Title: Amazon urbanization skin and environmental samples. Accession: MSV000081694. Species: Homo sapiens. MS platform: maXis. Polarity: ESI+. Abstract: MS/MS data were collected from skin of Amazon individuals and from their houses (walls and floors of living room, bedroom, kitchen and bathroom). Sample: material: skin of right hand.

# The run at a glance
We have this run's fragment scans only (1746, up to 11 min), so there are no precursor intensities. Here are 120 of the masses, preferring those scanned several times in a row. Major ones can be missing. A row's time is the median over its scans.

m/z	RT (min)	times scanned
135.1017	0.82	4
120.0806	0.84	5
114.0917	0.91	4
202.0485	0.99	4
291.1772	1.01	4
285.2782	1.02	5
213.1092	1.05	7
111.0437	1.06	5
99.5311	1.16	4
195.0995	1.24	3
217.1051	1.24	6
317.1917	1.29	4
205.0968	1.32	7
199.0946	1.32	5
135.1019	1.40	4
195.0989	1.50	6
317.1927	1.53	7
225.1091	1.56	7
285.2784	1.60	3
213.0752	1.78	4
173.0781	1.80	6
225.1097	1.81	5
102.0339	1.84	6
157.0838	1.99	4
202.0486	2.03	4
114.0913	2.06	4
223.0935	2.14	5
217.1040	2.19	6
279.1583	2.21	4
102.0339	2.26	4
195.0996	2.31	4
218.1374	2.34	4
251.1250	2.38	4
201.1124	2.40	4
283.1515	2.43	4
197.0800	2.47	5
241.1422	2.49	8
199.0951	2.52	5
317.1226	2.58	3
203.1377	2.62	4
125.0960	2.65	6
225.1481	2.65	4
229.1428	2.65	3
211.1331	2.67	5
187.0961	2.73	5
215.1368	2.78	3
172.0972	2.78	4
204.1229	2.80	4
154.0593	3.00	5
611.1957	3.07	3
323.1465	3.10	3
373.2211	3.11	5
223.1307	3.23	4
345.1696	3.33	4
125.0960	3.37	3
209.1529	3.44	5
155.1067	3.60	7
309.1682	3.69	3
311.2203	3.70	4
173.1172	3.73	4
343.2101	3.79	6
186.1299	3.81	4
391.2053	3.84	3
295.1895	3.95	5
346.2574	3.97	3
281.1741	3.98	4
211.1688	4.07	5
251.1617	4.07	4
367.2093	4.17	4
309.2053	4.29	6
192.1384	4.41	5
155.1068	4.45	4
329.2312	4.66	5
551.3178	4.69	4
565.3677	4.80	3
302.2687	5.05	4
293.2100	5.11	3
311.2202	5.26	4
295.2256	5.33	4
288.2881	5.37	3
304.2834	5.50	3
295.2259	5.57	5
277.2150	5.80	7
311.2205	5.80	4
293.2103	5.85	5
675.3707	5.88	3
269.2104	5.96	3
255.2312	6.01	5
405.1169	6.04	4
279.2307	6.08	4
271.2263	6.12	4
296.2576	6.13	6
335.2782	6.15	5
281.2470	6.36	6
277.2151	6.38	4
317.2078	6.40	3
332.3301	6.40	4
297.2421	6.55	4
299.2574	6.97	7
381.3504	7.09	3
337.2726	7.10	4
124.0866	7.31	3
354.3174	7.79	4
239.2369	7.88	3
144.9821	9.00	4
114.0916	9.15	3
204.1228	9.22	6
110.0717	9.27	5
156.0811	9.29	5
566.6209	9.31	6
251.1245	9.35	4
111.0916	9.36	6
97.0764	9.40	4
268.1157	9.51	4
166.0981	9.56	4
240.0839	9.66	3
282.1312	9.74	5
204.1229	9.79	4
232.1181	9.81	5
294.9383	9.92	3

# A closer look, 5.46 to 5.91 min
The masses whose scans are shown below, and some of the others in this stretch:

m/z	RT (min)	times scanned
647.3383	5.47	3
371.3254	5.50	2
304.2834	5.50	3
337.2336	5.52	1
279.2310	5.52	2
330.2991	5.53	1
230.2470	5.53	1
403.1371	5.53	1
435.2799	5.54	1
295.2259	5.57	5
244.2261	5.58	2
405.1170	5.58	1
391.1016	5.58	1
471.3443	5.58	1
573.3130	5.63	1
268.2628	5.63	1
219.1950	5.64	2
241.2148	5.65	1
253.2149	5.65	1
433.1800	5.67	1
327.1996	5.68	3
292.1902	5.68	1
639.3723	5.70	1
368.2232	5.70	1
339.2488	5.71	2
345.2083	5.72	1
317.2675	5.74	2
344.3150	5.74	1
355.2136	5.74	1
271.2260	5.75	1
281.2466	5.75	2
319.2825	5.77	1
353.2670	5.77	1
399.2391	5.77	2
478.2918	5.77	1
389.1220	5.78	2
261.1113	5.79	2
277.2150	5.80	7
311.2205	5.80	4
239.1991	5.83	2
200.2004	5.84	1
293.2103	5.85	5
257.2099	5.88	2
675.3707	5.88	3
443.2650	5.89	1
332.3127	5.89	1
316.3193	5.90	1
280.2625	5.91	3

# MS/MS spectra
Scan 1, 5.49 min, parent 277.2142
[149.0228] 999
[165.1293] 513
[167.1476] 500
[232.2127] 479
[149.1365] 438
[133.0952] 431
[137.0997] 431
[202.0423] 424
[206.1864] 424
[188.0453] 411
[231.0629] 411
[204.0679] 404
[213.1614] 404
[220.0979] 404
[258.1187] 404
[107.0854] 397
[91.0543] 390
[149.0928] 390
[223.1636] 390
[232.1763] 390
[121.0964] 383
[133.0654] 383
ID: Tentative composition C18H29O2+. A better scan would help confirm this. Much of the strong signal is not assigned to this ion.

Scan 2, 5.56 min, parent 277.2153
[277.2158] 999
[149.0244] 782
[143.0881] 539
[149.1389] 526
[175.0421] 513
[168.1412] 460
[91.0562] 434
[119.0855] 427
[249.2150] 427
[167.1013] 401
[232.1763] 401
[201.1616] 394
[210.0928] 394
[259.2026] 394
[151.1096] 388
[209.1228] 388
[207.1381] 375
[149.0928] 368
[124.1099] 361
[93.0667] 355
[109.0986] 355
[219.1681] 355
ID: Tentative composition C18H29O2+. A better scan would help confirm this. Much of the strong signal is not assigned to this ion.

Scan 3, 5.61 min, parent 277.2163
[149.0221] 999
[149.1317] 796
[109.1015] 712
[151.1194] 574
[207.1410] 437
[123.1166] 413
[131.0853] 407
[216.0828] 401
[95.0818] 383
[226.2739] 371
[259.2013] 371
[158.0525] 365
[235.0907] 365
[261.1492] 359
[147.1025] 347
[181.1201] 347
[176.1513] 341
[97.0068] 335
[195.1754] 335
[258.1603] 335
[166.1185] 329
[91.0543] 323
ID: Tentative composition C18H29O2+. Much of the strong signal is not assigned to this ion.

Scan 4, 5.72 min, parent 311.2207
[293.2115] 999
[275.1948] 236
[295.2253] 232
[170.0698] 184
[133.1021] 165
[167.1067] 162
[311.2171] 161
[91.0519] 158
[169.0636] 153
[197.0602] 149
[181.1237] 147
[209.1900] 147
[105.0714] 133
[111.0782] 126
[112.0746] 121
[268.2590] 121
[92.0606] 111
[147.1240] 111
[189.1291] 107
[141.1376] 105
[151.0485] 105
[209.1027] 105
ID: Tentative composition C18H31O4+. A better scan would help confirm this.

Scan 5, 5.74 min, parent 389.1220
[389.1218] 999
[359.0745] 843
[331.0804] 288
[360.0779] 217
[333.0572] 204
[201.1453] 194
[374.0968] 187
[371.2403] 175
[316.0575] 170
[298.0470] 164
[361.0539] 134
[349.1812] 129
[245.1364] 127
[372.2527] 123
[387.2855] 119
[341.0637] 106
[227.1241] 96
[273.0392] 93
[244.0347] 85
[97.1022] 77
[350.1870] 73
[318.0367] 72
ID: Likely formula C20H20O8 ([M+H]+, ion C20H21O8+).

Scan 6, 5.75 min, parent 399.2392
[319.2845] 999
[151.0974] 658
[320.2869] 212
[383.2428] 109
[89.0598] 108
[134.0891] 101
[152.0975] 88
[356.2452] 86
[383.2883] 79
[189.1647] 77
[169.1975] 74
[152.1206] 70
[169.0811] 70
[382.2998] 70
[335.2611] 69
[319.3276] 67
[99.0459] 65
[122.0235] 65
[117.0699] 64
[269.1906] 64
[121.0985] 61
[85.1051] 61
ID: Fragments with one fitting formula: 117.0699 C9H9+, 89.0598 C4H9O2+.

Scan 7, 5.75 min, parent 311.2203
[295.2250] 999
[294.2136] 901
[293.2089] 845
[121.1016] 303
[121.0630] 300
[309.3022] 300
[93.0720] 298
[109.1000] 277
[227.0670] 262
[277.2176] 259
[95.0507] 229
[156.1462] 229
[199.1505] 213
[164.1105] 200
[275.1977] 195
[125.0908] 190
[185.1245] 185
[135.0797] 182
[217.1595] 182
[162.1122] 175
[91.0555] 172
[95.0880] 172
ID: Tentative composition C18H31O4+. A better scan would help confirm this. Much of the strong signal is not assigned to this ion.

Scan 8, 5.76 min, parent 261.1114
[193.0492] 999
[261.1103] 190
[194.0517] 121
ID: Neutral losses: C5H8 to 193.0492. Ranked ion formulas (unconfirmed): C15H17O4+ 0.51.

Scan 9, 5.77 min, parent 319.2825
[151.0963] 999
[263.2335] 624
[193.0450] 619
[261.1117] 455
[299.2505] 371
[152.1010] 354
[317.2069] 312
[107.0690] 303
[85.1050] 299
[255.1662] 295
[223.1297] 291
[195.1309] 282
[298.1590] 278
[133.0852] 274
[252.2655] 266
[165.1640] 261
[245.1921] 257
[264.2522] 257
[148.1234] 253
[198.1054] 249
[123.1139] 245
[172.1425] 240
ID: Not annotated.

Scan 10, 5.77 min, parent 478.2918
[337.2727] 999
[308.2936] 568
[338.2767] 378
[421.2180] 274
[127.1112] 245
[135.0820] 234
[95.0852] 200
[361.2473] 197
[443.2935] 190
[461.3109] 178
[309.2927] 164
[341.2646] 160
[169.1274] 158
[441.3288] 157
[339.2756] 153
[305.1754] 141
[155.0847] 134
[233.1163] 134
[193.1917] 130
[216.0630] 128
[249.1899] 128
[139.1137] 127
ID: lysophosphatidylethanolamine; LPE 18:2; C23H44NO7P; [M+H]+.
Peaks: 337.2727 C21H37O3+; 308.2936 C20H38NO+; 233.1163 C14H17O3+; 216.0630 C5H15NO6P+; 155.0847 C12H11+; 127.1112 C8H15O+; 95.0852 C7H11+

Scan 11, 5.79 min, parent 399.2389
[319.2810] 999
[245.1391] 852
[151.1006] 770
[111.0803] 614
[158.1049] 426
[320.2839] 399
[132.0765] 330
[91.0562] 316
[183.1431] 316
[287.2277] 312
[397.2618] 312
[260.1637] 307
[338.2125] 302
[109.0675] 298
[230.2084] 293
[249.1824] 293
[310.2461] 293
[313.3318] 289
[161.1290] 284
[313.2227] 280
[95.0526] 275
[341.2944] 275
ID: Neutral losses: SO3 to 319.2810.

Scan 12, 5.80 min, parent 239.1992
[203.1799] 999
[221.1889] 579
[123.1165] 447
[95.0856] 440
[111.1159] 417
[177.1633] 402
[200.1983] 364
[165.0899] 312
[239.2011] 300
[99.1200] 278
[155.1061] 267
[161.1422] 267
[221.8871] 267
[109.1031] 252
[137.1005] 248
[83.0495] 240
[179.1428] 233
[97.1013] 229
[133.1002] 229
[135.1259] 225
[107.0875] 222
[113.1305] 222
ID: Tentative composition C15H27O2+.

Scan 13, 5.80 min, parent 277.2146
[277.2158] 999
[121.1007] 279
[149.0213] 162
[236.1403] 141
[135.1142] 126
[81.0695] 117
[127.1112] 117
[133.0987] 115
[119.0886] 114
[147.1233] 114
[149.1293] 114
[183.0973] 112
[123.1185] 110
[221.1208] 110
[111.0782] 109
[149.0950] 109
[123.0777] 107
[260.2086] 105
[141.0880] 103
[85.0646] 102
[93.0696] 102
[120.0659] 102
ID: Tentative composition C18H29O2+. A better scan would help confirm this.

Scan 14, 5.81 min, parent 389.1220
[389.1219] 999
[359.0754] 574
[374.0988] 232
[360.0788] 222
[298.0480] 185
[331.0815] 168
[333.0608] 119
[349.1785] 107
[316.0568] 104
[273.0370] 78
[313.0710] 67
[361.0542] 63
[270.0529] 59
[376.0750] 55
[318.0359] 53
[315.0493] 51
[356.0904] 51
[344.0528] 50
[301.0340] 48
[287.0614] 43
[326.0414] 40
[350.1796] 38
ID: The ion is C20H21O8+. (p = 1.00).
Peaks: 389.1219 precursor; 374.0988 C19H18O8+•; 359.0754 C18H15O8+; 333.0608 C16H13O8+; 331.0815 C17H15O7+; 316.0568 C16H12O7+•; 315.0493 C16H11O7+; 313.0710 C17H13O6+; 301.0340 C15H9O7+; 298.0480 C16H10O6+•; 270.0529 C15H10O5+•

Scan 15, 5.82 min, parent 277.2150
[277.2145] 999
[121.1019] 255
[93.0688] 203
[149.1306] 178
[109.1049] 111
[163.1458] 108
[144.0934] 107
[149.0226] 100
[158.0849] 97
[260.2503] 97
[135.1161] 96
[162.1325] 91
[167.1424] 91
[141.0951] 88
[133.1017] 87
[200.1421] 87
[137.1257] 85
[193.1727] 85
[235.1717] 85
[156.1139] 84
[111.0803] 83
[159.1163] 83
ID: Tentative composition C18H29O2+. May be an in-source fragment.

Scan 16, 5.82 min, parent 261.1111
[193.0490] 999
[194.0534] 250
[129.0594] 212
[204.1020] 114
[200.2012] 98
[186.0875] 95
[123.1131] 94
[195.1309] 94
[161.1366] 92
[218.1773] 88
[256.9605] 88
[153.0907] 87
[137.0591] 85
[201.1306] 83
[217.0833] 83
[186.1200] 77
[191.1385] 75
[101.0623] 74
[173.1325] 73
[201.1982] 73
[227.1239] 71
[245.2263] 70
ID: Tentative composition C15H17O4+. (p = 0.62). Class: Coumarins and derivatives.
Peaks: 193.0490 C10H9O4+; 173.1325 C13H17+; 153.0907 C9H13O2+; 137.0591 C8H9O2+

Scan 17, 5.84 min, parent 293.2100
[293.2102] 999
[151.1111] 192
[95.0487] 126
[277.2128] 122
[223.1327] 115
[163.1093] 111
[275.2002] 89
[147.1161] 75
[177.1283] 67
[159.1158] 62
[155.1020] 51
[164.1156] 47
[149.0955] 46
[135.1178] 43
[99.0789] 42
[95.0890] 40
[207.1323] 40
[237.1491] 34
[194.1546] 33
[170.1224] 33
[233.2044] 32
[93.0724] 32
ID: Tentative composition C18H29O3+. (p = 0.81).
Peaks: 293.2102 precursor; 275.2002 C18H27O2+; 237.1491 C14H21O3+; 223.1327 C13H19O3+; 177.1283 C12H17O+; 159.1158 C12H15+; 151.1111 C10H15O+; 149.0955 C10H13O+; 147.1161 C11H15+; 135.1178 C10H15+; 95.0487 C6H7O+

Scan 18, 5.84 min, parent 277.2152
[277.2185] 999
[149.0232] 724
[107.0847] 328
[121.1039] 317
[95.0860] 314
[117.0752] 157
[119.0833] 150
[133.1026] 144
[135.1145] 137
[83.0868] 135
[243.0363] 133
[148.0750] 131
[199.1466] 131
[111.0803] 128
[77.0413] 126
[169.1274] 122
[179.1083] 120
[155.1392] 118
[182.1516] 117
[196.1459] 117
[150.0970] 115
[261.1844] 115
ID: Fragments with one fitting formula: 95.0860 C7H11+.

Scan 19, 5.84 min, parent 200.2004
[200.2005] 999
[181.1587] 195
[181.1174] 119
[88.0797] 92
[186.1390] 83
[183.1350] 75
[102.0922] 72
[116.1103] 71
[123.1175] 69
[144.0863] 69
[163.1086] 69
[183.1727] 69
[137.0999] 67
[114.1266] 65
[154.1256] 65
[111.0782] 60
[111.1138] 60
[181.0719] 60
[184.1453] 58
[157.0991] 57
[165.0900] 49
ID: Tentative composition C12H26NO+. A better scan would help confirm this.

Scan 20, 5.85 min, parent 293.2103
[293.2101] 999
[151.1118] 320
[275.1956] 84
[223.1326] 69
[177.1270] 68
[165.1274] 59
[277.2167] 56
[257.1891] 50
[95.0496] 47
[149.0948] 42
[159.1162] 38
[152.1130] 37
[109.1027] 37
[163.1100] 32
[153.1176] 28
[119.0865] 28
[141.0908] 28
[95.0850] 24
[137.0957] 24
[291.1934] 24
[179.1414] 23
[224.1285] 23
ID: The ion is C18H29O3+. (p = 0.98).
Peaks: 293.2101 precursor; 257.1891 C18H25O+; 223.1326 C13H19O3+; 177.1270 C12H17O+; 165.1274 C11H17O+; 159.1162 C12H15+; 151.1118 C10H15O+; 141.0908 C8H13O2+; 137.0957 C9H13O+; 119.0865 C9H11+; 95.0850 C7H11+; 95.0496 C6H7O+

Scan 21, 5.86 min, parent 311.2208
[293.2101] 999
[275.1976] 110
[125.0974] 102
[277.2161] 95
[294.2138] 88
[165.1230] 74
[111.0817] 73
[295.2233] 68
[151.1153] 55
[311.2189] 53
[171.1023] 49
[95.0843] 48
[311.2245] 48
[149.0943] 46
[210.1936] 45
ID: Likely formula C18H30O4 ([M+H]+, ion C18H31O4+). A better scan would help confirm this. (p = 0.73).
Peaks: 311.2245 precursor; 311.2189 precursor; 293.2101 C18H29O3+; 171.1023 C9H15O3+

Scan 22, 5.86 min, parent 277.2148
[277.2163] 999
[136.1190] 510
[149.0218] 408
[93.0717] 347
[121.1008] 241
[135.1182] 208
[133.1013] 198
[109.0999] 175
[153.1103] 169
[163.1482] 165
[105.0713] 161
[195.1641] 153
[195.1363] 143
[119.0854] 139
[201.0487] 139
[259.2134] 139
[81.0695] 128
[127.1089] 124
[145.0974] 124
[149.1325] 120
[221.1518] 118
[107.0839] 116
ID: Neutral losses: C4H8 to 221.1518. Fragments with one fitting formula: 163.1482 C12H19+, 149.1325 C11H17+, 133.1013 C10H13+, 121.1008 C9H13+, 119.0854 C9H11+, 81.0695 C6H9+.

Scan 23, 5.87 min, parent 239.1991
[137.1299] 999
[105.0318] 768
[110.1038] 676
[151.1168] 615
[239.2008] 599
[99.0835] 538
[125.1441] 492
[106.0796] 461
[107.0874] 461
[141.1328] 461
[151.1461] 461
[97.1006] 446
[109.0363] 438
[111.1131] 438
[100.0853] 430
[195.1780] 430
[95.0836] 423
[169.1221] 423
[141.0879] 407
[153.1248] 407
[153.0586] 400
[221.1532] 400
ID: Tentative composition C15H27O2+. A better scan would help confirm this. Much of the strong signal is not assigned to this ion.

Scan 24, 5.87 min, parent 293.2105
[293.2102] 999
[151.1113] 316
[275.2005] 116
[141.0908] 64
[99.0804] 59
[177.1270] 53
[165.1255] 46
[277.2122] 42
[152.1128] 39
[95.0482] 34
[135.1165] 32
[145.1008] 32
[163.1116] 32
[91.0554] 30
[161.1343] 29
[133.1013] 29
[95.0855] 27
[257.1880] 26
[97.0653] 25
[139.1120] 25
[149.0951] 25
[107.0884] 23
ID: Elutes with scan 21, and the two masses fit one molecule, C18H30O4, as [M+H]+ there and [M+H-H2O]+ here. So this ion is probably C18H29O3+.
Peaks: 293.2102 precursor; 275.2005 C18H27O2+; 177.1270 C12H17O+; 163.1116 C11H15O+; 151.1113 C10H15O+; 149.0951 C10H13O+; 145.1008 C11H13+; 141.0908 C8H13O2+; 139.1120 C9H15O+; 135.1165 C10H15+; 133.1013 C10H13+; 99.0804 C6H11O+; 97.0653 C6H9O+; 95.0855 C7H11+; 95.0482 C6H7O+

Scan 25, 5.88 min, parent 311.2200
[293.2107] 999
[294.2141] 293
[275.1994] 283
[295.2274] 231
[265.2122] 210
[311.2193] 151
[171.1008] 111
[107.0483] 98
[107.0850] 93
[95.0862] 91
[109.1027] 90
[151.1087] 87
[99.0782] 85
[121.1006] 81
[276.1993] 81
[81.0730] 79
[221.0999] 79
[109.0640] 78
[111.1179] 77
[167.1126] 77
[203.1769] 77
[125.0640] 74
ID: The ion is C18H31O4+. A better scan would help confirm this. (p = 0.93).
Peaks: 311.2193 precursor; 293.2107 C18H29O3+; 275.1994 C18H27O2+; 171.1008 C9H15O3+; 121.1006 C9H13+; 111.1179 C8H15+; 109.0640 C7H9O+; 107.0850 C8H11+; 107.0483 C7H7O+; 95.0862 C7H11+

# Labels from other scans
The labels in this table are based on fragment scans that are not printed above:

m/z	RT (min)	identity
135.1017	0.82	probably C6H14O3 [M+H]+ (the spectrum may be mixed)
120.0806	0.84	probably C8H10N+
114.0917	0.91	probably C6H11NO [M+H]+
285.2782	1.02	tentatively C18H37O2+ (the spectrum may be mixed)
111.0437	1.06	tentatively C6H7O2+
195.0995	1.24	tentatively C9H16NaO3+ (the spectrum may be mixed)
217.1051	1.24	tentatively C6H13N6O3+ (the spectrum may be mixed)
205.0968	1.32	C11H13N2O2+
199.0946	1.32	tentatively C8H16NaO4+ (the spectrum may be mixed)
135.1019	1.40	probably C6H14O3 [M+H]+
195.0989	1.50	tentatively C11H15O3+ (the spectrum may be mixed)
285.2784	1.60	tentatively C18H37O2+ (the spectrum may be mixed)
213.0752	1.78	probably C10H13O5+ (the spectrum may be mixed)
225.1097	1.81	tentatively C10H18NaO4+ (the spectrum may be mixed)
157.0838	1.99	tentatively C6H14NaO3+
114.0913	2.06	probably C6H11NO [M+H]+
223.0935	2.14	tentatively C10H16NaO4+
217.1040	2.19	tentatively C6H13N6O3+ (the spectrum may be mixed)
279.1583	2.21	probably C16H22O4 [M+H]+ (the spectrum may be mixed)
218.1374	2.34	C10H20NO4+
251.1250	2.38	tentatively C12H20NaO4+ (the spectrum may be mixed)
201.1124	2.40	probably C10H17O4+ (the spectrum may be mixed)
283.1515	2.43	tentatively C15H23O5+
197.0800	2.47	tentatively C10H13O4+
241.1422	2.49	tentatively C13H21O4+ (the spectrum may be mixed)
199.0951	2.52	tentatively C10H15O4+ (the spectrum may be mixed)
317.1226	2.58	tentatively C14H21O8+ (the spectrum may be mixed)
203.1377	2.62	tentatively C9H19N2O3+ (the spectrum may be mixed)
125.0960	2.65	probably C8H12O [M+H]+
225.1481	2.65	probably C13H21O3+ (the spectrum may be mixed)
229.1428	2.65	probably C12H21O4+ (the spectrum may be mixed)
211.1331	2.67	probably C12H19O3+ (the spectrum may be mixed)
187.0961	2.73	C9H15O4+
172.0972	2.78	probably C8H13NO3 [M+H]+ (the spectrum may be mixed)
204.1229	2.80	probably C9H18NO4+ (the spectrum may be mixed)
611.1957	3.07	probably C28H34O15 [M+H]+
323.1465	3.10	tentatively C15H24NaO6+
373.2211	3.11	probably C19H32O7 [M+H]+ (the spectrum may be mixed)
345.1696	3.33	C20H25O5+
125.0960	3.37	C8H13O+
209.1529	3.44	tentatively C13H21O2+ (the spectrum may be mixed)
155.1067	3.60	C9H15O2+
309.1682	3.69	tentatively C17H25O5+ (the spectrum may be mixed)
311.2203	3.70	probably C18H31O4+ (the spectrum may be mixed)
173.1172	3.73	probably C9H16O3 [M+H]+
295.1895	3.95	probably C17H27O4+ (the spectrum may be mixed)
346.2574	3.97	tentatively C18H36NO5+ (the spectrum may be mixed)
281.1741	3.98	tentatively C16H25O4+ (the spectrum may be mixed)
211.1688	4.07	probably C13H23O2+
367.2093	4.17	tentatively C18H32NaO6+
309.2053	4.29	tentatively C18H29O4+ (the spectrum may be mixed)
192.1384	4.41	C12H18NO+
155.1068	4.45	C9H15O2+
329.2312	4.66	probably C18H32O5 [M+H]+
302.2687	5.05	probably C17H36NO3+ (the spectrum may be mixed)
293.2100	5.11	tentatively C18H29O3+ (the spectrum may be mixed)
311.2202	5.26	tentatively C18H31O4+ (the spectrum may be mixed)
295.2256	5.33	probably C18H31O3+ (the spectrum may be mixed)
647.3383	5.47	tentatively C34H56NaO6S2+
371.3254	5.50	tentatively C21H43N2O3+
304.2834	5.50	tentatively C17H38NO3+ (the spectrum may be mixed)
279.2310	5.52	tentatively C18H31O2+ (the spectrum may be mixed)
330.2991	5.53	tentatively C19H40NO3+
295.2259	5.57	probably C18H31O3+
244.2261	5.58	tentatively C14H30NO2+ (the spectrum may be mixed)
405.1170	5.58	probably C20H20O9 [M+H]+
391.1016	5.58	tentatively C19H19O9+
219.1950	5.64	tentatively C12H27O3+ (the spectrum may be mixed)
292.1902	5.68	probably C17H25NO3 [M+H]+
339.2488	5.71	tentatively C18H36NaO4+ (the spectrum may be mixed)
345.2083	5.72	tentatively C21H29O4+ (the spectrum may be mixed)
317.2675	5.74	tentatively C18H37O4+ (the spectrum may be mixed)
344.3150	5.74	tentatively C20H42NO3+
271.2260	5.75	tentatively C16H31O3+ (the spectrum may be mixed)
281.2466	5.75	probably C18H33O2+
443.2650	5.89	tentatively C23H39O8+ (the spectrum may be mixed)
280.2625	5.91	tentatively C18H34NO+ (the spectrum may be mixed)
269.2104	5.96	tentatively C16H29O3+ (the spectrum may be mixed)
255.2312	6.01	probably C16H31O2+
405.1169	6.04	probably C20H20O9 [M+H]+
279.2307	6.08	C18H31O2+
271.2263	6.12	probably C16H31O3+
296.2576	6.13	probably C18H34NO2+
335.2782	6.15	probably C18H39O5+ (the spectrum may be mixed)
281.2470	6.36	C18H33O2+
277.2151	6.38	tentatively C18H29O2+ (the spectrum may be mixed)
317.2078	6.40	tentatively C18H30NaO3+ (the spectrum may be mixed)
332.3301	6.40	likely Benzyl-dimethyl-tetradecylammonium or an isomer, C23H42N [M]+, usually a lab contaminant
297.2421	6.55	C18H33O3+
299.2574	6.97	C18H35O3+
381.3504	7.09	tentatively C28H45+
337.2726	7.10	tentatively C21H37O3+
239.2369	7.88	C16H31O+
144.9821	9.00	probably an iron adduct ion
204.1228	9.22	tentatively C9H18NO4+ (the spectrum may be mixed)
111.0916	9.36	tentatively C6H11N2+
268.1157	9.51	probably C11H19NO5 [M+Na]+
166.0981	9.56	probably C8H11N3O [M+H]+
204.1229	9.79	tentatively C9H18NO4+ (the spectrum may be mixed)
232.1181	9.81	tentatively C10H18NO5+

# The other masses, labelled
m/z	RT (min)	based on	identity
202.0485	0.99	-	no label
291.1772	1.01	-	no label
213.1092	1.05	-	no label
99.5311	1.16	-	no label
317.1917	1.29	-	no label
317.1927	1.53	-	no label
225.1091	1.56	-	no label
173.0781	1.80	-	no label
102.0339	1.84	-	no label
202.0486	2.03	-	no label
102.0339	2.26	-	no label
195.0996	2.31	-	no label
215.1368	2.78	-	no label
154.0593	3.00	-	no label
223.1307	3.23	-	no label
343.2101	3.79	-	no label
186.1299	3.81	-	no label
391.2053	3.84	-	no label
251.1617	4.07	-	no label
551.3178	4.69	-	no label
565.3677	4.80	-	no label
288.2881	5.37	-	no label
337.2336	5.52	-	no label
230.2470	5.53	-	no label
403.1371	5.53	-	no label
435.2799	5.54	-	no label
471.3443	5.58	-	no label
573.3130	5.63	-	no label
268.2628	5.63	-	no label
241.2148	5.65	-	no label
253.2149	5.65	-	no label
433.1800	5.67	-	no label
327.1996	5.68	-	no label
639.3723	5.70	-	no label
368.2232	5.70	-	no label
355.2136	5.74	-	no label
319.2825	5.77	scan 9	no label
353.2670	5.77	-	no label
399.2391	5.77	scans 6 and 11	no label
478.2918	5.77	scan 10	LPE 18:2, C23H44NO7P [M+H]+
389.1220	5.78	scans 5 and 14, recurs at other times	probably C20H20O8 [M+H]+ (perhaps background, or a peak's tail)
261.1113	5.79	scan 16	tentatively C15H17O4+
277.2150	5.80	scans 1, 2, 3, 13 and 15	tentatively C18H29O2+ (the spectrum may be mixed)
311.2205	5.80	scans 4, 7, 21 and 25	probably C18H30O4 [M+H]+
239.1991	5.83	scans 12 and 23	tentatively C15H27O2+
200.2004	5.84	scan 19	tentatively C12H26NO+
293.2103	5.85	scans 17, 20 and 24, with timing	probably [M+H-H2O]+ of the molecule that gives 311.2205 (C18H30O4)
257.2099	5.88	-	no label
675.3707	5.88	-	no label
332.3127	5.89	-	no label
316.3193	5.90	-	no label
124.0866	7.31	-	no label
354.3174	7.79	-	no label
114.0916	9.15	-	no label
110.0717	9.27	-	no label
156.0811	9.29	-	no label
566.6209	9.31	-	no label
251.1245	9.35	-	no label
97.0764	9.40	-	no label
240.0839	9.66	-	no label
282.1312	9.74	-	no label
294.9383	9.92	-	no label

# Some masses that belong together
- At 5.80 min, 2 masses probably come from one molecule, C18H30O4: 311.2205 [M+H]+ and 293.2103 [M+H-H2O]+.